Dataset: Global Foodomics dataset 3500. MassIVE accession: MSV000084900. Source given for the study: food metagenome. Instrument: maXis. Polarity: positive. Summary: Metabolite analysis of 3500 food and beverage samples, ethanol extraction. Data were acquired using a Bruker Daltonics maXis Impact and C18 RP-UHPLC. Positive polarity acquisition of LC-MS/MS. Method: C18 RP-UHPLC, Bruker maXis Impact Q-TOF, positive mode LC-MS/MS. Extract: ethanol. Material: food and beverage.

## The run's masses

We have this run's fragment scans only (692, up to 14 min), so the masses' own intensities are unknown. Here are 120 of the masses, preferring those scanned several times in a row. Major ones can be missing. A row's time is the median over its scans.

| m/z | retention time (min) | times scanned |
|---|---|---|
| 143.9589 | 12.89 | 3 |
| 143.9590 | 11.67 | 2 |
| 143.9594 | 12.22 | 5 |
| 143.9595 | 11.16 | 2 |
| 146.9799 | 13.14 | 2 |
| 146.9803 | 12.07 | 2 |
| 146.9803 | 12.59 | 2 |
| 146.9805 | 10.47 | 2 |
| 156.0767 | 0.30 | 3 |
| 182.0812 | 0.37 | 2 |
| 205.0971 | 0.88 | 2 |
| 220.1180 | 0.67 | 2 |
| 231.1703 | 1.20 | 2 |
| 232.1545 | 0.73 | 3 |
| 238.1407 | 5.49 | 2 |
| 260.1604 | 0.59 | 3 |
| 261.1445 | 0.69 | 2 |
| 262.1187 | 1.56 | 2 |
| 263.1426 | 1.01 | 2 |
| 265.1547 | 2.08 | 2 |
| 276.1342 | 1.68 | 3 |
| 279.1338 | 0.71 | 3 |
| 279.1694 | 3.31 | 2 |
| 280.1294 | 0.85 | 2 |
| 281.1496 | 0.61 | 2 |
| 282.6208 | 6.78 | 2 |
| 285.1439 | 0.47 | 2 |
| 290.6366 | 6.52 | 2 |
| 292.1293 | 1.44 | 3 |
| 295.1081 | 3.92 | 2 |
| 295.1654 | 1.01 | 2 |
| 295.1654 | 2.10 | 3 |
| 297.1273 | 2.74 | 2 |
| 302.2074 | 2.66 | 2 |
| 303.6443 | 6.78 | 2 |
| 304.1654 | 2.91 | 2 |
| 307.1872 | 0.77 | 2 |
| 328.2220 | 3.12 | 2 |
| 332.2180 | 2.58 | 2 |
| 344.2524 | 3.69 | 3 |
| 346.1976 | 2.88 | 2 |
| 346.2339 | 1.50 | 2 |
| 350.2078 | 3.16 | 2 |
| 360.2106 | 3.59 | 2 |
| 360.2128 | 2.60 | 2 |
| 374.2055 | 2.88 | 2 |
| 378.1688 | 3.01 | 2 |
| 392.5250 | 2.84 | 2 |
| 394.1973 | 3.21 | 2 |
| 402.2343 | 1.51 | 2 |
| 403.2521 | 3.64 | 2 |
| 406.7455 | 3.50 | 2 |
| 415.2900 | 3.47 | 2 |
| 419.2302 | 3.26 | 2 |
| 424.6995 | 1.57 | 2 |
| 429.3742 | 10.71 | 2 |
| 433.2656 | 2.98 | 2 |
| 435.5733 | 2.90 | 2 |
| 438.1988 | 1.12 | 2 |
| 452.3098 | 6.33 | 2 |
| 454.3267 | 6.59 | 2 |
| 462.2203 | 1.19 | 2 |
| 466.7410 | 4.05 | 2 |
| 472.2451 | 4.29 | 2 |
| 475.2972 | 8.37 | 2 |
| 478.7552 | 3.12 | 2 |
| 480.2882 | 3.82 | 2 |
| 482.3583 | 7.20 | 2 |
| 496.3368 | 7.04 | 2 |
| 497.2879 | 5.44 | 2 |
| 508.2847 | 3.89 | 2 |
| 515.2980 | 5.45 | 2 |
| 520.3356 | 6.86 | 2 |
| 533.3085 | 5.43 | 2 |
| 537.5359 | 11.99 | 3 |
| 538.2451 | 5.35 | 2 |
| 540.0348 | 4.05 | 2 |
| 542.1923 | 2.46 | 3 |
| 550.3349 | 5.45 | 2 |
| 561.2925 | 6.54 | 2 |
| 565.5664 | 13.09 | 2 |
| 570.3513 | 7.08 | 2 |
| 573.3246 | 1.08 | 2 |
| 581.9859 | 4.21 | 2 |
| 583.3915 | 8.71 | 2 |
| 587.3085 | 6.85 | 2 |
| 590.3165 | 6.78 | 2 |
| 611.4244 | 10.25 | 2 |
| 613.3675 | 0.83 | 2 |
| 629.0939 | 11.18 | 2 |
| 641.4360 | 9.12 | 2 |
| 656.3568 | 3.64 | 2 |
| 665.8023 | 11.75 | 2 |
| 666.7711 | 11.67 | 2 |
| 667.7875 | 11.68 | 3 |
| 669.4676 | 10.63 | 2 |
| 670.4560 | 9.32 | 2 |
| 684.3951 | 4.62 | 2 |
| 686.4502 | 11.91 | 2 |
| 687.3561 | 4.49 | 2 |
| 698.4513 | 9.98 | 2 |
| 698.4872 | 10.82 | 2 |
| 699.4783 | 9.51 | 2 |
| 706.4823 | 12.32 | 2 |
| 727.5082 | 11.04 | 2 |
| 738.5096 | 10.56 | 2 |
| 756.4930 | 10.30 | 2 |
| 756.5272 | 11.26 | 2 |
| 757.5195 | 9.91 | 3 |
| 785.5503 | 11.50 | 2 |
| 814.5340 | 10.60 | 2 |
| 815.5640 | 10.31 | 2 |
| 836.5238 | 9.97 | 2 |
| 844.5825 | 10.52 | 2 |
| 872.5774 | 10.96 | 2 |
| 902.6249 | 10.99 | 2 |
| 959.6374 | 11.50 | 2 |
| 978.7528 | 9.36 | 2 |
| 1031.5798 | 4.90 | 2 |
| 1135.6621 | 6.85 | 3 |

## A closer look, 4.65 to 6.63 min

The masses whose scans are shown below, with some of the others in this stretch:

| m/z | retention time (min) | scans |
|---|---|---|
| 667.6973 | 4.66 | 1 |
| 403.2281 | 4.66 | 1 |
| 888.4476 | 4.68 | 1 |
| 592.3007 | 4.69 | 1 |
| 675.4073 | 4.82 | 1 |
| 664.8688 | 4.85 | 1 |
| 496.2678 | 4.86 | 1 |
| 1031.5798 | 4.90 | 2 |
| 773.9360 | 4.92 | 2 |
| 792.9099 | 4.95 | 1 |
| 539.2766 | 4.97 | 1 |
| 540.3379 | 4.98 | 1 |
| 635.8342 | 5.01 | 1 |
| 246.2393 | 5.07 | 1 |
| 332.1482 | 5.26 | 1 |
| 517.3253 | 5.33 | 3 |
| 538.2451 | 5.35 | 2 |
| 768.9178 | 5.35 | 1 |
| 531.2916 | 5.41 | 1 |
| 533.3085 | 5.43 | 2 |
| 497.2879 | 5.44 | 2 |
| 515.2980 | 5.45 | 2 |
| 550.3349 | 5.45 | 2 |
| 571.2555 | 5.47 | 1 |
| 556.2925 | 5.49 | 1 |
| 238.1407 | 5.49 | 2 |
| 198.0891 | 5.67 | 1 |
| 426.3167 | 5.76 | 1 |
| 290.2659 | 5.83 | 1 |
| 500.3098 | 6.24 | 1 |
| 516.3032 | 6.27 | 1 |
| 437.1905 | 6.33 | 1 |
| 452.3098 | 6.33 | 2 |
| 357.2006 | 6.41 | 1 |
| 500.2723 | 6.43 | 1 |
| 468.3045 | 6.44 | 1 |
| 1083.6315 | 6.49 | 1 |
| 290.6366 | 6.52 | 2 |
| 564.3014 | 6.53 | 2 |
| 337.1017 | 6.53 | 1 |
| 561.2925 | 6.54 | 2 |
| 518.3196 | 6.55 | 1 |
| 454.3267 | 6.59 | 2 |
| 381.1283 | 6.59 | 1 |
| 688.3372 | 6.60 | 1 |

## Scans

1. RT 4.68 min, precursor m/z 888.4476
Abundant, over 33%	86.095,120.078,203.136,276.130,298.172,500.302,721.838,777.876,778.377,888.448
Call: Best ion formula, uncertain: C46H62N7O11+. Another ion of the same compound would help confirm this. Estimated probability 0.55.
Peak formulas, by exact mass: 86.095 = C5H12N+; 276.130 = C9H18N5O5+; 888.448 = C46H62N7O11+ precursor

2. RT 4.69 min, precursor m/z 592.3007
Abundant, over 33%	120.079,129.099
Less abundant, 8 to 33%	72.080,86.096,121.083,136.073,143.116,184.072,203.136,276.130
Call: Fragments with one fitting formula: 86.096 C5H12N+, 72.080 C4H10N+.

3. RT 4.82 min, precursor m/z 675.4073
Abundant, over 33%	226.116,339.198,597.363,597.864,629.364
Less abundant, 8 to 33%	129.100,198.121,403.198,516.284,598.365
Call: Precursor loses C2H6O to 629.364, C6H6 to 597.363.

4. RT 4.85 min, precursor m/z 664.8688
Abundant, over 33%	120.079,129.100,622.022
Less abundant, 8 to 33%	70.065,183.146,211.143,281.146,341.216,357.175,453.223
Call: Fragments with one fitting formula: 70.065 C4H8N+. Commonly read as 70.065 (proline immonium), though other structures fit.

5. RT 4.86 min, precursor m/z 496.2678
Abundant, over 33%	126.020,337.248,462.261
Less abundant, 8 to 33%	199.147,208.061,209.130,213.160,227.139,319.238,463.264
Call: Best ion formula, uncertain: C26H42NO6S+. Estimated probability 0.77.
Peak formulas, by exact mass: 126.020 = C2H8NO3S+; 199.147 = C15H19+; 209.130 = C16H17+; 319.238 = C24H31+; 337.248 = C24H33O+

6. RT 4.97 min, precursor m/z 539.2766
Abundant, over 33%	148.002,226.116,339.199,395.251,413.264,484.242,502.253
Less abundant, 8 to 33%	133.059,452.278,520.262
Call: Formula candidates: C27H43N2O7S+ 0.29.

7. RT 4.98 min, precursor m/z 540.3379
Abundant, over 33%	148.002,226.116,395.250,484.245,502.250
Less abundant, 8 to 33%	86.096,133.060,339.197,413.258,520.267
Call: Fragments with one fitting formula: 86.096 C5H12N+.

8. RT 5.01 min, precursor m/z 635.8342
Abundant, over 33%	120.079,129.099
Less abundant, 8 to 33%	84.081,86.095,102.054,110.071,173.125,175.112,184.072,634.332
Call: Fragments with one fitting formula: 102.054 C4H8NO2+, 86.095 C5H12N+, 84.081 C5H10N+.

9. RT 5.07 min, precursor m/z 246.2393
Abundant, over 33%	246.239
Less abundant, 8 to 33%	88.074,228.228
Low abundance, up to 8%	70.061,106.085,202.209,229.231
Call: The ion is C14H32NO2+. A better scan would help confirm this.

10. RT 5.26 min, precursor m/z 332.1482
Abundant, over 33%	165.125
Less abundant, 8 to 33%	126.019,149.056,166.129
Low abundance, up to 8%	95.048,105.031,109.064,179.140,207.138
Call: Best ion formula, uncertain: C18H22NO5+. Another ion of the same compound would help confirm this. Estimated probability 0.53.
Peak formulas, by exact mass: 165.125 = C11H17O+

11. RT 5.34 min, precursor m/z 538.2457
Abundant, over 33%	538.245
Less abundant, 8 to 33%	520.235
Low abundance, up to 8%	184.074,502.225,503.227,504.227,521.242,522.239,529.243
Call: Precursor loses H2O to 520.235, 2 H2O to 502.225. Formula candidates: C30H36NO8+ 0.55. The first would be C30H35NO8 as [M+H]+. If C30H36NO8+: fragments: 520.235 C30H34NO7+, 502.225 C30H32NO6+.

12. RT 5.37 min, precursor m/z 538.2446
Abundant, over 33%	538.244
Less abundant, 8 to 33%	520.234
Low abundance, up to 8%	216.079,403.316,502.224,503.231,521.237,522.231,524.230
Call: Precursor loses H2O to 520.234, 2 H2O to 502.224. Formula candidates: C27H40NO8S+ 0.49.

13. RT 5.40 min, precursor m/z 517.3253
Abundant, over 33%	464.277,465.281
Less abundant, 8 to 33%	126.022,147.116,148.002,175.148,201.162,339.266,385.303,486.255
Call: Formula candidates: C29H45N2O6+ 0.14.

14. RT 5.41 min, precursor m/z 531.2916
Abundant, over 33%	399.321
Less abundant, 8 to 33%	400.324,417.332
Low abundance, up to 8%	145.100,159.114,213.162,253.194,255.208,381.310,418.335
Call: The ion is C27H47O8S+. Some main peaks are unassigned, so the spectrum may be mixed.

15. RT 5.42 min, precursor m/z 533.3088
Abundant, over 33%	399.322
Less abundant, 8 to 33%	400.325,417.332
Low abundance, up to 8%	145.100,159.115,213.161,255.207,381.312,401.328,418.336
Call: The ion is C27H49O8S+. Some main peaks are unassigned, so the spectrum may be mixed.

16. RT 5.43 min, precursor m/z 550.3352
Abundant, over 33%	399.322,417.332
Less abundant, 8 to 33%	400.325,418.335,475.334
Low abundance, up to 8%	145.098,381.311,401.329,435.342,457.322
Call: Likely formula C27H48O8S ([M+NH4]+, ion C27H52NO8S+).

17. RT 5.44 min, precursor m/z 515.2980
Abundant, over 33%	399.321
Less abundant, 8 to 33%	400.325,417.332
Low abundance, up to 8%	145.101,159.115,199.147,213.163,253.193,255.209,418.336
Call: The ion is C27H47O7S+. Some main peaks are unassigned, so the spectrum may be mixed.

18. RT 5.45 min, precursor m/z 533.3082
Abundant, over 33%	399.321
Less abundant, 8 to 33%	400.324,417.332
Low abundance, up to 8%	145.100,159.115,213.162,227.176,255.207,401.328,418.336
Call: Appears at about the same time as scan 16, and together they fit one molecule, C27H48O8S, as [M+NH4]+ there and [M+H]+ here. From this scan alone: Best ion formula, uncertain: C27H47O8S+. What was isolated is the M+2 isotope of that ion.

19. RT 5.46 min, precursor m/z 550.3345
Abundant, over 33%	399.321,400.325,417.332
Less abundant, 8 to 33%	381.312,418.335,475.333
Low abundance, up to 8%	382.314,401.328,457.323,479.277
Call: The ion is C27H52NO8S+.

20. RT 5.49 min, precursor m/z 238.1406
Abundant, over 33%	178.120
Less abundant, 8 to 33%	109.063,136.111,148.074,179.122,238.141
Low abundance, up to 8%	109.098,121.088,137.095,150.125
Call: Best ion formula, uncertain: C13H20NO3+. A better scan would help confirm this. Estimated probability 0.82.
Peak formulas, by exact mass: 109.063 = C7H9O+; 136.111 = C9H14N+; 137.095 = C9H13O+; 148.074 = C9H10NO+ (loss of C4H10O2); 178.120 = C11H16NO+ (loss of C2H4O2); 238.141 = C13H20NO3+ precursor

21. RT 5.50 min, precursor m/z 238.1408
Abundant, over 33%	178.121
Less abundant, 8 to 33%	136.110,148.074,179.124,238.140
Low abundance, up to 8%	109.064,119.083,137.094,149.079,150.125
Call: Likely formula C13H19NO3 ([M+H]+, ion C13H20NO3+). A better scan would help confirm this. Estimated probability 0.77.
Peak formulas, by exact mass: 109.064 = C7H9O+; 119.083 = C9H11+; 136.110 = C9H14N+; 137.094 = C9H13O+; 148.074 = C9H10NO+ (loss of C4H10O2); 150.125 = C10H16N+ (loss of C3H4O3); 178.121 = C11H16NO+ (loss of C2H4O2)

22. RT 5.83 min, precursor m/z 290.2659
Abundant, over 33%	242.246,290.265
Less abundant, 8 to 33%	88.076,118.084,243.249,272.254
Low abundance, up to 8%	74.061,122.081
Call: Likely formula C16H35NO3 ([M+H]+, ion C16H36NO3+). Estimated probability 0.81. Likely class: Organonitrogen compounds.
Peak formulas, by exact mass: 74.061 = C3H8NO+; 88.076 = C4H10NO+; 118.084 = C5H12NO2+; 122.081 = C4H12NO3+; 242.246 = C15H32NO+ (loss of CH4O2); 290.265 = C16H36NO3+ precursor
Structure candidates for C16H35NO3 [M+H]+, most likely first: N,N-bis(2-hydroxyethyl)dodecan-1-amine oxide, CCCCCCCCCCCC[N+]([O-])(CCO)CCO, p=0.46; other, p=0.54

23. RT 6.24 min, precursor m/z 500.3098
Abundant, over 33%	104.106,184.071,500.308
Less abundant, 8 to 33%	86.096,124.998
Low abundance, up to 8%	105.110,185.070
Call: Best ion formula, uncertain: C26H47NO6P+. Estimated probability 0.72.
Peak formulas, by exact mass: 86.096 = C5H12N+; 104.106 = C5H14NO+; 124.998 = C2H6O4P+; 184.071 = C5H15NO4P+; 500.308 = C26H47NO6P+ precursor

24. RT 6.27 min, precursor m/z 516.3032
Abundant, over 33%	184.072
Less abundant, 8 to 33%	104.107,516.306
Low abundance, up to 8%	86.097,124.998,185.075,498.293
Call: Likely formula C26H46NO7P ([M+H]+, ion C26H47NO7P+). Estimated probability 0.78. Likely class: Glycerophospholipids. A better scan would help confirm this.
Peak formulas, by exact mass: 86.097 = C5H12N+; 104.107 = C5H14NO+; 184.072 = C5H15NO4P+; 498.293 = C26H45NO6P+ (loss of H2O); 516.306 = C26H47NO7P+ precursor

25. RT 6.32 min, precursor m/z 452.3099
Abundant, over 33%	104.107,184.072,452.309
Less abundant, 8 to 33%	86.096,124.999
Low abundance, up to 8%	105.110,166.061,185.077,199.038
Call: Tentatively the lipid LPC O-14:1 (C22H46NO6P, [M+H]+). Estimated probability 0.57.
Peak formulas, by exact mass: 86.096 = C5H12N+; 104.107 = C5H14NO+; 124.999 = C2H6O4P+; 184.072 = C5H15NO4P+; 452.309 = C22H47NO6P+ precursor

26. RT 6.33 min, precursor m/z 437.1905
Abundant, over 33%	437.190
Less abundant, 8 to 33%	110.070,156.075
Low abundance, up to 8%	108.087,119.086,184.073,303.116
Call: Best ion formula, uncertain: C24H30NaO6+. A better scan would help confirm this. Estimated probability 0.72.
Peak formulas, by exact mass: 119.086 = C9H11+; 437.190 = C24H30NaO6+ precursor

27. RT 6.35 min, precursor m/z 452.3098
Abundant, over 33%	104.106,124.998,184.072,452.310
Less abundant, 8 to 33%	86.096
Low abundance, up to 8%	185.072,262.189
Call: Tentatively the lipid LPC O-14:1 (C22H46NO6P, [M+H]+). Estimated probability 0.57.
Peak formulas, by exact mass: 86.096 = C5H12N+; 104.106 = C5H14NO+; 124.998 = C2H6O4P+; 184.072 = C5H15NO4P+; 452.310 = C22H47NO6P+ precursor

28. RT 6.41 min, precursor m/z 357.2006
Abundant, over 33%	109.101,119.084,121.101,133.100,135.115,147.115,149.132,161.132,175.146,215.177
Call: Likely formula C20H30O4 ([M+Na]+, ion C20H30NaO4+). Estimated probability 0.76.
Peak formulas, by exact mass: 109.101 = C8H13+; 121.101 = C9H13+; 149.132 = C11H17+; 161.132 = C12H17+

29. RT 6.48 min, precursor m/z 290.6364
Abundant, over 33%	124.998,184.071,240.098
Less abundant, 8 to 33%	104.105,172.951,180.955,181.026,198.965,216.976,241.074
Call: No annotation.

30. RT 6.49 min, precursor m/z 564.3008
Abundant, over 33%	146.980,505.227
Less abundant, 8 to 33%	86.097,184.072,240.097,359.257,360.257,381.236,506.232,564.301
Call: Probably LPC 20:5, C28H48NO7P, as [M+Na]+. Estimated probability 0.83.
Peak formulas, by exact mass: 86.097 = C5H12N+; 146.980 = C2H5NaO4P+; 505.227 = C25H39NaO7P+ (loss of C3H9N); 564.301 = C28H48NNaO7P+ precursor

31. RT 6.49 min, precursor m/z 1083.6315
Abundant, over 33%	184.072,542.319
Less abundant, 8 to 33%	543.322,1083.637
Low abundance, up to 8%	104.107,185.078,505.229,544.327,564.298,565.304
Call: Appears at about the same time as scan 30, and the two masses fit one molecule, C28H48NO7P, as [M+Na]+ there and [2M+H]+ here. That would make the ion C56H97N2O14P2+.
Peak formulas, by exact mass: 104.107 = C5H14NO+; 184.072 = C5H15NO4P+; 1083.637 = C56H97N2O14P2+ precursor

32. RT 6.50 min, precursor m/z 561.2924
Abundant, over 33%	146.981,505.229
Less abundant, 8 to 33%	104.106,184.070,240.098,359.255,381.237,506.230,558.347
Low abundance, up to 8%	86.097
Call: Precursor loses C4H8 to 505.229. Fragments with one fitting formula: 104.106 C5H14NO+, 86.097 C5H12N+.

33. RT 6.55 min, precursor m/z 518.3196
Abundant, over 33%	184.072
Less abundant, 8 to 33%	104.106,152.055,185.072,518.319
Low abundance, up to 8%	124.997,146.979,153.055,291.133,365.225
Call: Likely formula C26H48NO7P ([M+H]+, ion C26H49NO7P+). Estimated probability 0.85.
Peak formulas, by exact mass: 104.106 = C5H14NO+; 184.072 = C5H15NO4P+; 291.133 = C13H24O5P+; 518.319 = C26H49NO7P+ precursor

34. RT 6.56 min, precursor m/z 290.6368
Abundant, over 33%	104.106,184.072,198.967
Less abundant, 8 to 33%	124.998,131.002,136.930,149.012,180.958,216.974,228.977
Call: Unknown.

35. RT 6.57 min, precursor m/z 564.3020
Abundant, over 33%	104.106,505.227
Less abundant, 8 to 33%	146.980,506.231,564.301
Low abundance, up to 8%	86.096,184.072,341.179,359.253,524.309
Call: Probably LPC 20:5, C28H48NO7P, as [M+Na]+. Estimated probability 0.72.
Peak formulas, by exact mass: 86.096 = C5H12N+; 104.106 = C5H14NO+; 146.980 = C2H5NaO4P+; 505.227 = C25H39NaO7P+ (loss of C3H9N)

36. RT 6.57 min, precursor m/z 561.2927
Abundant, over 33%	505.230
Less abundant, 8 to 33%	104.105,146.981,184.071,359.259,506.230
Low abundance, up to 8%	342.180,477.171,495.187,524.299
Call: Precursor loses C4H8 to 505.230. Fragments with one fitting formula: 104.105 C5H14NO+. Commonly read as 104.105 (choline), though other structures fit.

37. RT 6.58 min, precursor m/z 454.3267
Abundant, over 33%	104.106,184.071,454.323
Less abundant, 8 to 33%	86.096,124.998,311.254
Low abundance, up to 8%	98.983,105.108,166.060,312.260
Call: Probably LPC O-14:0, C22H48NO6P, as [M+H]+. Estimated probability 0.80.
Peak formulas, by exact mass: 86.096 = C5H12N+; 104.106 = C5H14NO+; 124.998 = C2H6O4P+; 184.071 = C5H15NO4P+; 311.254 = C19H35O3+

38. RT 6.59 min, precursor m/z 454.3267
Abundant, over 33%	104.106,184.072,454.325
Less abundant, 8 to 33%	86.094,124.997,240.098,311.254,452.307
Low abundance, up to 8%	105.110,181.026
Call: Probably LPC O-14:0, C22H48NO6P, as [M+H]+. Estimated probability 0.79.
Peak formulas, by exact mass: 104.106 = C5H14NO+; 181.026 = C5H10O5P+; 184.072 = C5H15NO4P+; 240.098 = C8H19NO5P+; 311.254 = C19H35O3+; 454.325 = C22H49NO6P+ precursor

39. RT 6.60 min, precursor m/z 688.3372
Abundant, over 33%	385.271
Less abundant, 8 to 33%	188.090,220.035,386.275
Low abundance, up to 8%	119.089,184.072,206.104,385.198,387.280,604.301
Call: Best ion formula, uncertain: C33H55NO12P+. Estimated probability 0.66.
Peak formulas, by exact mass: 184.072 = C5H15NO4P+; 188.090 = C8H14NO4+; 206.104 = C8H16NO5+; 220.035 = C7H11NO5P+; 604.301 = C32H47NO8P+
Structure candidates for C33H54NO12P [M+H]+, most likely first: CCC=CCC=CCC=CCC=CCC=CCC=CCCC(=O)OC(CO)COP(=O)(O)OCCNCC1(O)OCC(O)C(O)C1O, p=0.33; CCC=CCC=CCC=CCC=CCC=CCC=CCCC(=O)OCC(O)COP(=O)(O)OCCNCC1(O)OCC(O)C(O)C1O, p=0.14; other, p=0.53

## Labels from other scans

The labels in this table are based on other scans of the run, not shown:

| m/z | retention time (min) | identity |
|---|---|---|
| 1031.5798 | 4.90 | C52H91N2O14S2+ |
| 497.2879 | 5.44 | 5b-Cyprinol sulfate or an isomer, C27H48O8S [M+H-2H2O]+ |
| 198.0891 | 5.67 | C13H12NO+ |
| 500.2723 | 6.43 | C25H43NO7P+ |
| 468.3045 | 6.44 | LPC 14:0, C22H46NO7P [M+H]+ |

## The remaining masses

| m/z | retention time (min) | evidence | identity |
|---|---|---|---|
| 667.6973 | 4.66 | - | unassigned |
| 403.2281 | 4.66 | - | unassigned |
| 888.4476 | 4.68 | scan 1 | tentatively C46H62N7O11+ |
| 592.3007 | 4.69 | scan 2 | unassigned |
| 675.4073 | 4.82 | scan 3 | unassigned |
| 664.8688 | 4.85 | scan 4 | unassigned |
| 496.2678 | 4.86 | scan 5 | tentatively C26H42NO6S+ |
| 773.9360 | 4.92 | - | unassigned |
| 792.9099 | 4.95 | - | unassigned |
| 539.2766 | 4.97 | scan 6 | unassigned |
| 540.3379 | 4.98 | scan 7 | unassigned |
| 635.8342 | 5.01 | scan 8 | unassigned |
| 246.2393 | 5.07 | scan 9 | probably C14H32NO2+ |
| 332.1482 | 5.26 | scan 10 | tentatively C18H22NO5+ |
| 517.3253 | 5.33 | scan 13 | unassigned |
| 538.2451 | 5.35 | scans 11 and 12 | unassigned |
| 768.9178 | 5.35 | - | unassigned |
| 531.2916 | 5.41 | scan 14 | probably C27H47O8S+ (the spectrum may be mixed) |
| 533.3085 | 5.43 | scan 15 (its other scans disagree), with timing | probably [M+H]+ of the molecule that gives 497.2879 (5b-Cyprinol sulfate or an isomer) |
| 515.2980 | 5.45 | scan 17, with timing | probably [M+H-H2O]+ of the molecule that gives 497.2879 (5b-Cyprinol sulfate or an isomer) |
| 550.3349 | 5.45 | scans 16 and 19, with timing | probably [M+NH4]+ of the molecule that gives 497.2879 (5b-Cyprinol sulfate or an isomer) |
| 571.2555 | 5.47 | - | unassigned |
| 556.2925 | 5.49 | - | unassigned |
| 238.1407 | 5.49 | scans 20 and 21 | probably C13H19NO3 [M+H]+ |
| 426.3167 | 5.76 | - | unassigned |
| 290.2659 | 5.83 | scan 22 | probably C16H35NO3 [M+H]+ |
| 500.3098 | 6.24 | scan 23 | tentatively C26H47NO6P+ |
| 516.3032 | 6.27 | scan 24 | probably C26H46NO7P [M+H]+ |
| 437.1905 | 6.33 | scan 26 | tentatively C24H30NaO6+ |
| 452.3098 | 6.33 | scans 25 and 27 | tentatively LPC O-14:1, C22H46NO6P [M+H]+ |
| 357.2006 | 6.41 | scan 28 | probably C20H30O4 [M+Na]+ |
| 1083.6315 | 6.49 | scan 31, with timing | probably [2M+H]+ of the molecule that gives 564.3014 (likely LPC 20:5) |
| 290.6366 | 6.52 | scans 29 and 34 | unassigned |
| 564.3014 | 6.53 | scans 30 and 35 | likely LPC 20:5, C28H48NO7P [M+Na]+ |
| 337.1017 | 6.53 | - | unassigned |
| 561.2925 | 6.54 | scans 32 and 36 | unassigned |
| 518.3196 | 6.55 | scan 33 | probably C26H48NO7P [M+H]+ |
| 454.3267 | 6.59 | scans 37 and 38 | likely LPC O-14:0, C22H48NO6P [M+H]+ |
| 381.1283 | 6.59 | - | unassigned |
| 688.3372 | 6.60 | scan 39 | tentatively C33H55NO12P+ |

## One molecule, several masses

- At 5.44 min, 4 masses probably come from one molecule, 5b-Cyprinol sulfate or an isomer (C27H48O8S): 497.2879 [M+H-2H2O]+, 533.3085 [M+H]+, 550.3349 [M+NH4]+ and 515.2980 [M+H-H2O]+.
- At 6.53 min, 2 masses probably come from one molecule, likely LPC 20:5 (C28H48NO7P): 564.3014 [M+Na]+ and 1083.6315 [2M+H]+.